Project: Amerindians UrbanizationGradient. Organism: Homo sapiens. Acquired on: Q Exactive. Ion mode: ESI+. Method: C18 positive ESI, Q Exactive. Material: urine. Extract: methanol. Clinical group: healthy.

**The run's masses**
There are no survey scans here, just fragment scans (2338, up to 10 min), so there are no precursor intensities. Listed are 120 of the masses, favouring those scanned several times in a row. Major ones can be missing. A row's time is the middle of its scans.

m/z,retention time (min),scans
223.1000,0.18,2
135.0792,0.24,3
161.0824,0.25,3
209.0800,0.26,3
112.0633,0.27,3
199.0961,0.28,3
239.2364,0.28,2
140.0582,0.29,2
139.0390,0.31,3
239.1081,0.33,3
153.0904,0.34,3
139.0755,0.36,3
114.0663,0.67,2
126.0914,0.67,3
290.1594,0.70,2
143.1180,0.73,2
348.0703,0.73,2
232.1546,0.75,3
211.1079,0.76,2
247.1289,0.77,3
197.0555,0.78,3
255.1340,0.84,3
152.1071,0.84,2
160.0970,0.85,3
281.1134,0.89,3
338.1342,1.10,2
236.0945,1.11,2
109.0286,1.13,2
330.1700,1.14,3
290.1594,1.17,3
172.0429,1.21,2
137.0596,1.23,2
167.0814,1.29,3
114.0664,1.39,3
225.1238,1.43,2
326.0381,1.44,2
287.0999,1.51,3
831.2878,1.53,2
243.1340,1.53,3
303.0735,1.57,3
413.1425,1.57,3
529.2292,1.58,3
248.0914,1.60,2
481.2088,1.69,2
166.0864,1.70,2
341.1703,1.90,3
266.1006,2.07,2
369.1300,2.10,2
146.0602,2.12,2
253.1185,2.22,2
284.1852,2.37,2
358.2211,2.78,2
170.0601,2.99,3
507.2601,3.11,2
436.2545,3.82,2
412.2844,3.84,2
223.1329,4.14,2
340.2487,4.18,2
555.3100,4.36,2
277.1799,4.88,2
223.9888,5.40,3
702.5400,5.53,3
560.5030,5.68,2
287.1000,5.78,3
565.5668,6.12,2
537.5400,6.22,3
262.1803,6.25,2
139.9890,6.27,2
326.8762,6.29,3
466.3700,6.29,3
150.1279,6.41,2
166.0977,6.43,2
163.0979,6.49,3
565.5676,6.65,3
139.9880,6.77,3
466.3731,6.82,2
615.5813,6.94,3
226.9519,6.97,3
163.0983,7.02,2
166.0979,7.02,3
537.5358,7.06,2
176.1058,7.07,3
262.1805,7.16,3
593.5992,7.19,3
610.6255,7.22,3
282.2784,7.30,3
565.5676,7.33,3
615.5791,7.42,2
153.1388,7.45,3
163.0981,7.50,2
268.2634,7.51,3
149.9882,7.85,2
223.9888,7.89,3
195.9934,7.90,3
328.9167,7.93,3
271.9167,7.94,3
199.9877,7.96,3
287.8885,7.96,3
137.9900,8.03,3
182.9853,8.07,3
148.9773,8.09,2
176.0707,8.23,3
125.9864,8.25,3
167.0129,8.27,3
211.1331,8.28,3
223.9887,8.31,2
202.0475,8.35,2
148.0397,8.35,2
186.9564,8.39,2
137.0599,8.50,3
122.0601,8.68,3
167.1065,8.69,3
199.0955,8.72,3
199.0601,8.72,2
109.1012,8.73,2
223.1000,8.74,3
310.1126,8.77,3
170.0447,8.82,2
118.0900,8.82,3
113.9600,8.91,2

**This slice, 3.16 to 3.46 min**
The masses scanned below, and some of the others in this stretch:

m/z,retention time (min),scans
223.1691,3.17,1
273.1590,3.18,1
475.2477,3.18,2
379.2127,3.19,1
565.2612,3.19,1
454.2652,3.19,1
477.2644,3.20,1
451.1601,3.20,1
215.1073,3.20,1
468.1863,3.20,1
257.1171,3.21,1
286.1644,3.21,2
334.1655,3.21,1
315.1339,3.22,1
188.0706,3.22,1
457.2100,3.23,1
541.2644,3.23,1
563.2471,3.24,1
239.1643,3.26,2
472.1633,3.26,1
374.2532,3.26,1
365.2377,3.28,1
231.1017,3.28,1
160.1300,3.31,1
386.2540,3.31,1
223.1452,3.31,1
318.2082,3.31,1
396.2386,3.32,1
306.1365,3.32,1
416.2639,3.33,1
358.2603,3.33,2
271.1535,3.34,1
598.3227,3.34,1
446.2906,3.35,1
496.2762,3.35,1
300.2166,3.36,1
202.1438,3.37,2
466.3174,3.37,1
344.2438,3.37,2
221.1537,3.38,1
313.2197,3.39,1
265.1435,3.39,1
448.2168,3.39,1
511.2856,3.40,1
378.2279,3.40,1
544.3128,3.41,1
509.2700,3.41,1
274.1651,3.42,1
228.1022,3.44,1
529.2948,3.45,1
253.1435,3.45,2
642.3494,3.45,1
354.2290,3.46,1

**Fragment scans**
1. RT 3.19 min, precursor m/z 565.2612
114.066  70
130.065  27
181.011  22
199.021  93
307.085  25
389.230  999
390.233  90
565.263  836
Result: C27H42NaO11+; most likely C27H42O11 as [M+Na]+. No structure assigned. Class: Steroids and steroid derivatives.
Fragment ions: m/z 565.263 C27H42NaO11+ precursor; m/z 389.230 C21H34NaO5+; m/z 199.021 C6H8NaO6+
Possible structures for C27H42O11 [M+Na]+ (probability): Cortolone-3-glucuronide, CC12CC(OC3OC(C(=O)O)C(O)C(O)C3O)CCC1CCC1C2C(=O)CC2(C)C1CCC2(O)C(O)CO: 0.21; CC12CCC(O)CC1CCC1C2C(O)CC2(C)C1CCC2(O)C(=O)COC1OC(C(=O)O)C(O)C(O)C1O: 0.11; CC12CCC(OC3OC(C(=O)O)C(O)C(O)C3O)CC1CCC1C2C(O)CC2(C)C1CCC2(O)C(=O)CO: 0.08; CC12CC(=O)C(OC3OC(C(=O)O)C(O)C(O)C3O)CC1CCC1C2C(O)CC2(C)C1CCC2(O)CCO: 0.05; something else: 0.55

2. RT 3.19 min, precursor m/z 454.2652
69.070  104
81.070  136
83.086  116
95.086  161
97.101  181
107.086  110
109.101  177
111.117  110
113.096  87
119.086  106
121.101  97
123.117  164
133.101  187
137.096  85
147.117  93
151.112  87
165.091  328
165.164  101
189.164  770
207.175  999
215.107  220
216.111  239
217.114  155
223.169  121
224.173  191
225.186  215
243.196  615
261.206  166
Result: C20H40NO10+; most likely C20H36O10 as [M+NH4]+. No structure assigned. Class: Fatty Acyls.
Fragment ions: m/z 261.206 C14H29O4+; m/z 243.196 C14H27O3+; m/z 225.186 C14H25O2+; m/z 223.169 C14H23O2+; m/z 215.107 C14H15O2+; m/z 207.175 C14H23O+; m/z 189.164 C14H21+; m/z 165.164 C12H21+; m/z 165.091 C10H13O2+; m/z 151.112 C10H15O+; m/z 147.117 C11H15+; m/z 137.096 C9H13O+; m/z 133.101 C10H13+; m/z 123.117 C9H15+; m/z 121.101 C9H13+; m/z 119.086 C9H11+; m/z 113.096 C7H13O+; m/z 111.117 C8H15+; m/z 109.101 C8H13+; m/z 107.086 C8H11+; m/z 97.101 C7H13+; m/z 95.086 C7H11+; m/z 83.086 C6H11+; m/z 81.070 C6H9+; m/z 69.070 C5H9+

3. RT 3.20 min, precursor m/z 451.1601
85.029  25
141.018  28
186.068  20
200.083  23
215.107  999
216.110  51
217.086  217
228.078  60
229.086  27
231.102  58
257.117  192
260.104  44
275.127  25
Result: C22H27O10+; most likely C22H26O10 as [M+H]+. No structure assigned. Class: Organooxygen compounds.
Fragment ions: m/z 257.117 C16H17O3+; m/z 231.102 C14H15O3+; m/z 217.086 C13H13O3+; m/z 215.107 C14H15O2+

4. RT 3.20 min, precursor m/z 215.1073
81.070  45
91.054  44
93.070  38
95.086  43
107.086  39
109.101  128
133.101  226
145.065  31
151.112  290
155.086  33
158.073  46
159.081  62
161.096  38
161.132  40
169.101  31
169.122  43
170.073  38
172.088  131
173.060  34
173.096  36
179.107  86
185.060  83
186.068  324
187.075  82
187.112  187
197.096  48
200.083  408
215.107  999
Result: Best ion formula, uncertain: C14H15O2+.
Fragment ions: m/z 215.107 C14H15O2+ precursor; m/z 200.083 C13H12O2+•; m/z 197.096 C14H13O+; m/z 187.112 C13H15O+; m/z 187.075 C12H11O2+; m/z 186.068 C12H10O2+•; m/z 185.060 C12H9O2+; m/z 173.096 C12H13O+; m/z 173.060 C11H9O2+; m/z 172.088 C12H12O+•; m/z 169.101 C13H13+; m/z 161.096 C11H13O+; m/z 159.081 C11H11O+; m/z 158.073 C11H10O+•; m/z 155.086 C12H11+; m/z 145.065 C10H9O+; m/z 133.101 C10H13+; m/z 107.086 C8H11+; m/z 95.086 C7H11+; m/z 93.070 C7H9+; m/z 91.054 C7H7+; m/z 81.070 C6H9+

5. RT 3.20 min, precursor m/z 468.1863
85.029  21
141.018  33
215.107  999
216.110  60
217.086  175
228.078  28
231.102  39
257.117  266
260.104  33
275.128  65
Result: Appears at about the same time as scan 3, and together they fit one molecule, C22H26O10, as [M+H]+ there and [M+NH4]+ here. So this ion is probably C22H30NO10+.
Fragment ions: m/z 275.128 C16H19O4+; m/z 257.117 C16H17O3+; m/z 217.086 C13H13O3+; m/z 215.107 C14H15O2+

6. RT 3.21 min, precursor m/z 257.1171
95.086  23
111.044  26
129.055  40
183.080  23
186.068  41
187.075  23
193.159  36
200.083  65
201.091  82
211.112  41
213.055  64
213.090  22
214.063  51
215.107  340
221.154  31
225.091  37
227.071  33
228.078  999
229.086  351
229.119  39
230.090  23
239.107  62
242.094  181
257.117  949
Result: Composition C16H17O3+; not identified further.
Fragment ions: m/z 257.117 C16H17O3+ precursor; m/z 242.094 C15H14O3+•; m/z 239.107 C16H15O2+; m/z 229.086 C14H13O3+; m/z 228.078 C14H12O3+•; m/z 215.107 C14H15O2+; m/z 213.055 C13H9O3+; m/z 211.112 C15H15O+; m/z 201.091 C13H13O2+

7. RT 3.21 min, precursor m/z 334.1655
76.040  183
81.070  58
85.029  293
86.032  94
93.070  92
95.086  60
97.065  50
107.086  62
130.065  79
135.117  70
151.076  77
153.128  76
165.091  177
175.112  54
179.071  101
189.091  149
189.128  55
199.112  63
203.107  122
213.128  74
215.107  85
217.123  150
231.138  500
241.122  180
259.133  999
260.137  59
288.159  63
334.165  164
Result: C18H24NO5+; most likely C18H23NO5 as [M+H]+. No structure assigned.
Fragment ions: m/z 334.165 C18H24NO5+ precursor; m/z 288.159 C17H22NO3+; m/z 259.133 C16H19O3+; m/z 241.122 C16H17O2+; m/z 231.138 C15H19O2+; m/z 217.123 C14H17O2+; m/z 215.107 C14H15O2+; m/z 213.128 C15H17O+; m/z 203.107 C13H15O2+; m/z 199.112 C14H15O+; m/z 189.128 C13H17O+; m/z 189.091 C12H13O2+; m/z 179.071 C10H11O3+; m/z 175.112 C12H15O+; m/z 165.091 C10H13O2+; m/z 153.128 C10H17O+; m/z 151.076 C9H11O2+; m/z 135.117 C10H15+; m/z 130.065 C9H8N+; m/z 107.086 C8H11+; m/z 97.065 C6H9O+; m/z 95.086 C7H11+; m/z 93.070 C7H9+; m/z 85.029 C4H5O2+; m/z 81.070 C6H9+; m/z 76.040 C2H6NO2+

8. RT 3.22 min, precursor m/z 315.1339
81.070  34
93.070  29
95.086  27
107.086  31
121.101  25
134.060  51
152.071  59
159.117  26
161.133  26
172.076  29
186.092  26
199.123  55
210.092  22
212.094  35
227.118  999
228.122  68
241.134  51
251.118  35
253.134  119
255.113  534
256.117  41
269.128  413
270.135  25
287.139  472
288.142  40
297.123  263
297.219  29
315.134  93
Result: C17H19N2O4+; most likely C17H18N2O4 as [M+H]+. No structure assigned. Class: Tetrapyrroles and derivatives.
Fragment ions: m/z 315.134 C17H19N2O4+ precursor; m/z 297.123 C17H17N2O3+; m/z 287.139 C16H19N2O3+; m/z 269.128 C16H17N2O2+; m/z 255.113 C15H15N2O2+; m/z 253.134 C16H17N2O+; m/z 241.134 C15H17N2O+; m/z 227.118 C14H15N2O+; m/z 199.123 C13H15N2+; m/z 152.071 C8H10NO2+; m/z 134.060 C8H8NO+
Possible structures for C17H18N2O4 [M+H]+ (probability): C=CC1=C(C)C(=O)NC1=Cc1[nH]c(C=O)c(CCC(=O)O)c1C: 0.27; C=CC1=C(C)C(=Cc2[nH]c(C=O)c(CCC(=O)O)c2C)NC1=O: 0.06; something else: 0.67

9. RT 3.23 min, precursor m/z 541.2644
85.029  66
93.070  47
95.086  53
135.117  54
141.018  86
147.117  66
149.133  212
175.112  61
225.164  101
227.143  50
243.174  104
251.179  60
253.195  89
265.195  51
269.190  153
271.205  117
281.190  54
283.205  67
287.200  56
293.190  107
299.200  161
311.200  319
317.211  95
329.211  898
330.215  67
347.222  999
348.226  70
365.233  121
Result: Tentatively CC12CCC(OC3OC(C(=O)O)C(O)C(O)C3O)CC1CCC1C2C(=O)CC2(C)C1CCC2(O)C(=O)CO or a related isomer (C27H40O11, [M+H]+).
Fragment ions: m/z 365.233 C21H33O5+; m/z 347.222 C21H31O4+; m/z 329.211 C21H29O3+; m/z 317.211 C20H29O3+; m/z 311.200 C21H27O2+; m/z 299.200 C20H27O2+; m/z 293.190 C21H25O+; m/z 287.200 C19H27O2+; m/z 283.205 C20H27O+; m/z 281.190 C20H25O+; m/z 271.205 C19H27O+; m/z 269.190 C19H25O+; m/z 265.195 C20H25+; m/z 253.195 C19H25+; m/z 251.179 C19H23+; m/z 243.174 C17H23O+; m/z 227.143 C16H19O+; m/z 225.164 C17H21+; m/z 175.112 C12H15O+; m/z 149.133 C11H17+; m/z 147.117 C11H15+; m/z 141.018 C6H5O4+; m/z 135.117 C10H15+; m/z 95.086 C7H11+; m/z 93.070 C7H9+; m/z 85.029 C4H5O2+
Possible structures for C27H40O11 [M+H]+ (probability): CC12CCC(OC3OC(C(=O)O)C(O)C(O)C3O)CC1CCC1C2C(=O)CC2(C)C1CCC2(O)C(=O)CO: 0.33; CC12CCC(O)CC1CCC1C2C(=O)CC2(C)C1CCC2(O)C(=O)COC1OC(C(=O)O)C(O)C(O)C1O: 0.23; something else: 0.44

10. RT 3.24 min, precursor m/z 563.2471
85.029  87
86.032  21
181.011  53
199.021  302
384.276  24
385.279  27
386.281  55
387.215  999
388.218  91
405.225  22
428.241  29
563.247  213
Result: Elutes with scan 9, and together they fit one molecule, C27H40O11, as [M+H]+ there and [M+Na]+ here. That would make the ion C27H40NaO11+.
Fragment ions: m/z 563.247 C27H40NaO11+ precursor; m/z 387.215 C21H32NaO5+; m/z 199.021 C6H8NaO6+; m/z 181.011 C6H6NaO5+; m/z 85.029 C4H5O2+
Possible structures for C27H40O11 [M+Na]+ (probability): Tetrahydroaldosterone-3-glucuronide, CC12CCC(OC3OC(C(=O)O)C(O)C(O)C3O)CC1CCC1C2C2CC3(C(O)O2)C(C(=O)CO)CCC13: 0.16; CC12CCC(O)CC1CCC1C2C(=O)CC2(C)C1CCC2(O)C(=O)COC1OC(C(=O)O)C(O)C(O)C1O: 0.12; something else: 0.72

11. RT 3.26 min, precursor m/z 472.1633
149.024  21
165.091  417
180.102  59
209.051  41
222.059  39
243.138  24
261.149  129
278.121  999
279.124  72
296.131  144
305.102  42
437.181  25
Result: Formula candidates: C21H30NO9S+, score 0.16. Precursor loses C6H8O6 to 296.131.

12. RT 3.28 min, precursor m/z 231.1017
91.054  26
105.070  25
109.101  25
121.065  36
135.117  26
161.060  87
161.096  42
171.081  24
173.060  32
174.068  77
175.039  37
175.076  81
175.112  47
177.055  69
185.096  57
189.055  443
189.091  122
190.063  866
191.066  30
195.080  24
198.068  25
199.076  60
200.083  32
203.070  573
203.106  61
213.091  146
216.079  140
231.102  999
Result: Composition C14H15O3+; not identified further.
Fragment ions: m/z 231.102 C14H15O3+ precursor; m/z 216.079 C13H12O3+•; m/z 213.091 C14H13O2+; m/z 203.106 C13H15O2+; m/z 203.070 C12H11O3+; m/z 199.076 C13H11O2+; m/z 190.063 C11H10O3+•; m/z 189.091 C12H13O2+; m/z 189.055 C11H9O3+; m/z 185.096 C13H13O+; m/z 177.055 C10H9O3+; m/z 175.112 C12H15O+; m/z 175.076 C11H11O2+; m/z 175.039 C10H7O3+; m/z 161.096 C11H13O+; m/z 161.060 C10H9O2+; m/z 121.065 C8H9O+

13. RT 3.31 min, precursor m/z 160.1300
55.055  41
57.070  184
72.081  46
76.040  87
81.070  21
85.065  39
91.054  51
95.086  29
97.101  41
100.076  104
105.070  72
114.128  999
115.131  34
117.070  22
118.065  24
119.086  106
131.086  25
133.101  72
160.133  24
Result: Unknown.

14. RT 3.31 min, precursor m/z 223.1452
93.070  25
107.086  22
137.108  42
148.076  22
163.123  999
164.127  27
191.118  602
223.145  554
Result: Composition C12H19N2O2+; not identified further.
Fragment ions: m/z 223.145 C12H19N2O2+ precursor; m/z 191.118 C11H15N2O+; m/z 163.123 C10H15N2+; m/z 137.108 C8H13N2+

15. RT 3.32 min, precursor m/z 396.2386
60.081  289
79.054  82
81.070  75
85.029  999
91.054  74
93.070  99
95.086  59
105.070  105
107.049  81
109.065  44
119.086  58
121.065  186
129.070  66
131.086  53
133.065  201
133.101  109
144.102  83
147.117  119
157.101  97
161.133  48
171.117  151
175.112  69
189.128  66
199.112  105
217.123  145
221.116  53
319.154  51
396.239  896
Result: CAR 14:4;O2, C21H33NO6, [M+H]+; acylcarnitine by its class-specific fragments.
Fragment ions: m/z 396.239 C21H34NO6+ precursor; m/z 319.154 C18H23O5+; m/z 217.123 C14H17O2+; m/z 199.112 C14H15O+; m/z 189.128 C13H17O+; m/z 175.112 C12H15O+; m/z 171.117 C13H15+; m/z 161.133 C12H17+; m/z 157.101 C12H13+; m/z 147.117 C11H15+; m/z 144.102 C7H14NO2+; m/z 133.101 C10H13+; m/z 133.065 C9H9O+; m/z 131.086 C10H11+; m/z 129.070 C10H9+; m/z 121.065 C8H9O+; m/z 119.086 C9H11+; m/z 109.065 C7H9O+; m/z 107.049 C7H7O+; m/z 105.070 C8H9+; m/z 95.086 C7H11+; m/z 93.070 C7H9+; m/z 91.054 C7H7+; m/z 85.029 C4H5O2+; m/z 81.070 C6H9+; m/z 79.054 C6H7+; m/z 60.081 C3H10N+

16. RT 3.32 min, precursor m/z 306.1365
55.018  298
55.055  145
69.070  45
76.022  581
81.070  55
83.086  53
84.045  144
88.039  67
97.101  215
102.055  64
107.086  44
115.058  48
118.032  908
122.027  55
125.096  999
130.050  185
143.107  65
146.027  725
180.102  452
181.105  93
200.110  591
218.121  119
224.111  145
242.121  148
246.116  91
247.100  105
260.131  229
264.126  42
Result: C13H24NO5S+; most likely C13H23NO5S as [M+H]+. No structure assigned.
Fragment ions: m/z 264.126 C11H22NO4S+; m/z 260.131 C12H22NO3S+; m/z 247.100 C11H19O4S+; m/z 246.116 C11H20NO3S+; m/z 242.121 C12H20NO2S+; m/z 224.111 C12H18NOS+; m/z 218.121 C10H20NO2S+; m/z 200.110 C10H18NOS+; m/z 180.102 C10H14NO2+; m/z 146.027 C5H8NO2S+; m/z 143.107 C8H15O2+; m/z 130.050 C5H8NO3+; m/z 125.096 C8H13O+; m/z 122.027 C3H8NO2S+; m/z 118.032 C4H8NOS+; m/z 115.058 C6H11S+; m/z 107.086 C8H11+; m/z 102.055 C4H8NO2+; m/z 97.101 C7H13+; m/z 88.039 C3H6NO2+; m/z 84.045 C4H6NO+; m/z 83.086 C6H11+; m/z 81.070 C6H9+; m/z 76.022 C2H6NS+; m/z 69.070 C5H9+; m/z 55.055 C4H7+; m/z 55.018 C3H3O+

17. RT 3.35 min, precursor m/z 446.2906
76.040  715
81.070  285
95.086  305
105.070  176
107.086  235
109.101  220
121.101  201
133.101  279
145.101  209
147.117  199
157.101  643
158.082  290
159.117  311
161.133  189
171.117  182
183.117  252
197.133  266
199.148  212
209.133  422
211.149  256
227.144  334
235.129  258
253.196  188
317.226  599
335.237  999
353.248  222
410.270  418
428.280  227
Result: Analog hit: glycohyocholic acid | CC(CCC(=O)NCC(=O)O)C1CCC2C3C(O)C(O)C4CC(O)CCC4(C)C3CCC12C | [M+H-H2O]+ | delta -2.0157 | -H2. Ion formula C26H40NO5+. The scaffold is a hypothesis.
Fragment ions: m/z 428.280 C26H38NO4+; m/z 410.270 C26H36NO3+; m/z 353.248 C24H33O2+; m/z 335.237 C24H31O+; m/z 317.226 C24H29+; m/z 227.144 C16H19O+; m/z 211.149 C16H19+; m/z 209.133 C16H17+; m/z 199.148 C15H19+; m/z 197.133 C15H17+; m/z 183.117 C14H15+; m/z 171.117 C13H15+; m/z 161.133 C12H17+; m/z 159.117 C12H15+; m/z 158.082 C7H12NO3+; m/z 157.101 C12H13+; m/z 147.117 C11H15+; m/z 145.101 C11H13+; m/z 133.101 C10H13+; m/z 121.101 C9H13+; m/z 109.101 C8H13+; m/z 107.086 C8H11+; m/z 105.070 C8H9+; m/z 95.086 C7H11+; m/z 81.070 C6H9+; m/z 76.040 C2H6NO2+

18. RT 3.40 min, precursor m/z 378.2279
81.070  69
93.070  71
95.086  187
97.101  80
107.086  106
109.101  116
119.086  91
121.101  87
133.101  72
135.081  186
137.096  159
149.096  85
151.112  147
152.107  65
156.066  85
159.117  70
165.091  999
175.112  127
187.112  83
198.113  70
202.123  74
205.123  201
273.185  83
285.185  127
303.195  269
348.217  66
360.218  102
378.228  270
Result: C21H32NO5+; most likely C21H31NO5 as [M+H]+. No structure assigned. Class: Carboxylic acids and derivatives.
Fragment ions: m/z 378.228 C21H32NO5+ precursor; m/z 360.218 C21H30NO4+; m/z 348.217 C20H30NO4+; m/z 303.195 C19H27O3+; m/z 285.185 C19H25O2+; m/z 273.185 C18H25O2+; m/z 205.123 C13H17O2+; m/z 202.123 C13H16NO+; m/z 198.113 C10H16NO3+; m/z 187.112 C13H15O+; m/z 175.112 C12H15O+; m/z 165.091 C10H13O2+; m/z 159.117 C12H15+; m/z 156.066 C7H10NO3+; m/z 152.107 C9H14NO+; m/z 151.112 C10H15O+; m/z 149.096 C10H13O+; m/z 137.096 C9H13O+; m/z 135.081 C9H11O+; m/z 133.101 C10H13+; m/z 121.101 C9H13+; m/z 119.086 C9H11+; m/z 109.101 C8H13+; m/z 107.086 C8H11+; m/z 97.101 C7H13+; m/z 95.086 C7H11+; m/z 93.070 C7H9+; m/z 81.070 C6H9+
Possible structures for C21H31NO5 [M+H]+ (probability): Cc1c(C)c2c(c(C)c1O)CCC(C)(CCCC(C)C(=O)NCC(=O)O)O2 (in silico): 0.13; something else: 0.87

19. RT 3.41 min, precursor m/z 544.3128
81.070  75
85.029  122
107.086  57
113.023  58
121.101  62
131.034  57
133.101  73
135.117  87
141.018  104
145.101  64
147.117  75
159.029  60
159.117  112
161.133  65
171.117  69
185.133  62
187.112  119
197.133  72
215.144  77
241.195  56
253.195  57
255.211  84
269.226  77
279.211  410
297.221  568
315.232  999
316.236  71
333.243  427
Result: C27H46NO10+; most likely C27H42O10 as [M+NH4]+. No structure assigned. Class: Steroids and steroid derivatives.
Fragment ions: m/z 333.243 C21H33O3+; m/z 315.232 C21H31O2+; m/z 297.221 C21H29O+; m/z 279.211 C21H27+; m/z 269.226 C20H29+; m/z 255.211 C19H27+; m/z 253.195 C19H25+; m/z 241.195 C18H25+; m/z 215.144 C15H19O+; m/z 197.133 C15H17+; m/z 187.112 C13H15O+; m/z 185.133 C14H17+; m/z 171.117 C13H15+; m/z 161.133 C12H17+; m/z 159.117 C12H15+; m/z 159.029 C6H7O5+; m/z 147.117 C11H15+; m/z 145.101 C11H13+; m/z 141.018 C6H5O4+; m/z 135.117 C10H15+; m/z 133.101 C10H13+; m/z 131.034 C5H7O4+; m/z 121.101 C9H13+; m/z 113.023 C5H5O3+; m/z 107.086 C8H11+; m/z 85.029 C4H5O2+; m/z 81.070 C6H9+

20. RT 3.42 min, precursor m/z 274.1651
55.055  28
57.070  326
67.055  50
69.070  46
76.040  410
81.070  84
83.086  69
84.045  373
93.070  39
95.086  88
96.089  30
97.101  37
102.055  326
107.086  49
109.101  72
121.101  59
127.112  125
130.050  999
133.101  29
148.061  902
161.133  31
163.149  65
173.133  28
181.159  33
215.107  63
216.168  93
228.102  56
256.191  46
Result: Likely Glu-C8:0, CCCCCCCC(=O)NC(CCC(=O)O)C(=O)O (C13H23NO5, [M+H]+). Class: Carboxylic acids and derivatives.
Fragment ions: m/z 163.149 C12H19+; m/z 148.061 C5H10NO4+ (*NC(CCC(=O)O)C(=O)O); m/z 130.050 C5H8NO3+; m/z 127.112 C8H15O+ (*C(=O)CCCCCCC); m/z 121.101 C9H13+; m/z 109.101 C8H13+; m/z 107.086 C8H11+; m/z 102.055 C4H8NO2+; m/z 95.086 C7H11+; m/z 84.045 C4H6NO+; m/z 83.086 C6H11+; m/z 81.070 C6H9+; m/z 76.040 C2H6NO2+; m/z 69.070 C5H9+; m/z 67.055 C5H7+; m/z 57.070 C4H9+ (*CCCC)
Possible structures for C13H23NO5 [M+H]+ (probability): Glu-C8:0, CCCCCCCC(=O)NC(CCC(=O)O)C(=O)O: 0.75; something else: 0.25

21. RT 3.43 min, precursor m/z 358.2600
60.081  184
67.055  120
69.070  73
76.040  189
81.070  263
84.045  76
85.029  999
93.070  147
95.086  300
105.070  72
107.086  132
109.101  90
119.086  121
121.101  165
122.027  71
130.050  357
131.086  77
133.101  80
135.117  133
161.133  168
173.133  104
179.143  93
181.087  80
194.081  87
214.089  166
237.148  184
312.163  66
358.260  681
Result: Level 3: CAR 12:1;O | C19H35NO5 | [M+H]+.
Fragment ions: m/z 358.260 C19H36NO5+ precursor; m/z 194.081 C10H12NO3+; m/z 181.087 C10H13O3+; m/z 179.143 C12H19O+; m/z 173.133 C13H17+; m/z 161.133 C12H17+; m/z 135.117 C10H15+; m/z 133.101 C10H13+; m/z 131.086 C10H11+; m/z 130.050 C5H8NO3+; m/z 121.101 C9H13+; m/z 119.086 C9H11+; m/z 109.101 C8H13+; m/z 107.086 C8H11+; m/z 105.070 C8H9+; m/z 95.086 C7H11+; m/z 93.070 C7H9+; m/z 85.029 C4H5O2+; m/z 84.045 C4H6NO+; m/z 81.070 C6H9+; m/z 76.040 C2H6NO2+; m/z 69.070 C5H9+; m/z 67.055 C5H7+; m/z 60.081 C3H10N+

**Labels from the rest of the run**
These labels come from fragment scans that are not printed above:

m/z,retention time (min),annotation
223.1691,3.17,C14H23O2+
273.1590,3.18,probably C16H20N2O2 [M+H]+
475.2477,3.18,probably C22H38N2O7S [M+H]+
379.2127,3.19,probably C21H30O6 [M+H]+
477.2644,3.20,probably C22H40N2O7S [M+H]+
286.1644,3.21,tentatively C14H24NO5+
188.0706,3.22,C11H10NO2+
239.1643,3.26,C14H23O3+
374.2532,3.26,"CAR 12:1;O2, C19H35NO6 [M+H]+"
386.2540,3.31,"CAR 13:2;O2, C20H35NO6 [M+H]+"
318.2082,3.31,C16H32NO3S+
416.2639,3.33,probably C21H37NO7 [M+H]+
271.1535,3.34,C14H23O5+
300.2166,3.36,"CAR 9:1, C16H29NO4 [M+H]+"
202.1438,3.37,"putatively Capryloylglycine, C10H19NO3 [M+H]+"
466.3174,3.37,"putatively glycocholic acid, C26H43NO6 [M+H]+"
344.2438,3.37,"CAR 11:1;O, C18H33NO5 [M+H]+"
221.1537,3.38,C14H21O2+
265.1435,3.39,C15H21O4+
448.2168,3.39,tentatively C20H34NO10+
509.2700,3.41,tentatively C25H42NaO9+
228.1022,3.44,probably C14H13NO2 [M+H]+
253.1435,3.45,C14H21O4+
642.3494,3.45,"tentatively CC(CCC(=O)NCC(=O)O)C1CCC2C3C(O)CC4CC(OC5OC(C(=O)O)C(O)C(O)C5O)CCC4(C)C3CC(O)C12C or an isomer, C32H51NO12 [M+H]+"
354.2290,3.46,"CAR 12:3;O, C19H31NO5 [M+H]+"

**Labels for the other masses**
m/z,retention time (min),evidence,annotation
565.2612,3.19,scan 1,probably C27H42O11 [M+Na]+
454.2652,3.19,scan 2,probably C20H36O10 [M+NH4]+
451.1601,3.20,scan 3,probably C22H26O10 [M+H]+
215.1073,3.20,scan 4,tentatively C14H15O2+
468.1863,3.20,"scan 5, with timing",probably [M+NH4]+ of the molecule that gives 451.1601 (C22H26O10)
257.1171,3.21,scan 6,C16H17O3+
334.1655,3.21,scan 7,probably C18H23NO5 [M+H]+
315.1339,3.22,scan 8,probably C17H18N2O4 [M+H]+
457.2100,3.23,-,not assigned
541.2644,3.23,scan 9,"tentatively CC12CCC(OC3OC(C(=O)O)C(O)C(O)C3O)CC1CCC1C2C(=O)CC2(C)C1CCC2(O)C(=O)CO or an isomer, C27H40O11 [M+H]+"
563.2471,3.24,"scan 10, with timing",probably [M+Na]+ of the molecule that gives 541.2644 (C27H40O11)
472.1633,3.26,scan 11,not assigned
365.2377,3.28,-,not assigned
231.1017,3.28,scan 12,C14H15O3+
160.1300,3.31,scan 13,not assigned
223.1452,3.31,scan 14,C12H19N2O2+
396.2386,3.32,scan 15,"CAR 14:4;O2, C21H33NO6 [M+H]+"
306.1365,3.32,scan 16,probably C13H23NO5S [M+H]+
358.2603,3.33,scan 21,"CAR 12:1;O, C19H35NO5 [M+H]+"
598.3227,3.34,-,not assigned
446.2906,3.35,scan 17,C26H40NO5+
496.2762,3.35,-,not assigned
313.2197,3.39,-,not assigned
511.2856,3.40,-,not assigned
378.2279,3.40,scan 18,probably C21H31NO5 [M+H]+
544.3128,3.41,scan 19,probably C27H42O10 [M+NH4]+
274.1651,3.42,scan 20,"likely Glu-C8:0, C13H23NO5 [M+H]+"
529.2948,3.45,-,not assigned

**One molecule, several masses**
- At 3.20 min, 2 masses probably come from one molecule, C22H26O10: 451.1601 [M+H]+ and 468.1863 [M+NH4]+.
- At 3.23 min, 2 masses probably come from one molecule, tentatively CC12CCC(OC3OC(C(=O)O)C(O)C(O)C3O)CC1CCC1C2C(=O)CC2(C)C1CCC2(O)C(=O)CO or an isomer (C27H40O11): 541.2644 [M+H]+ and 563.2471 [M+Na]+.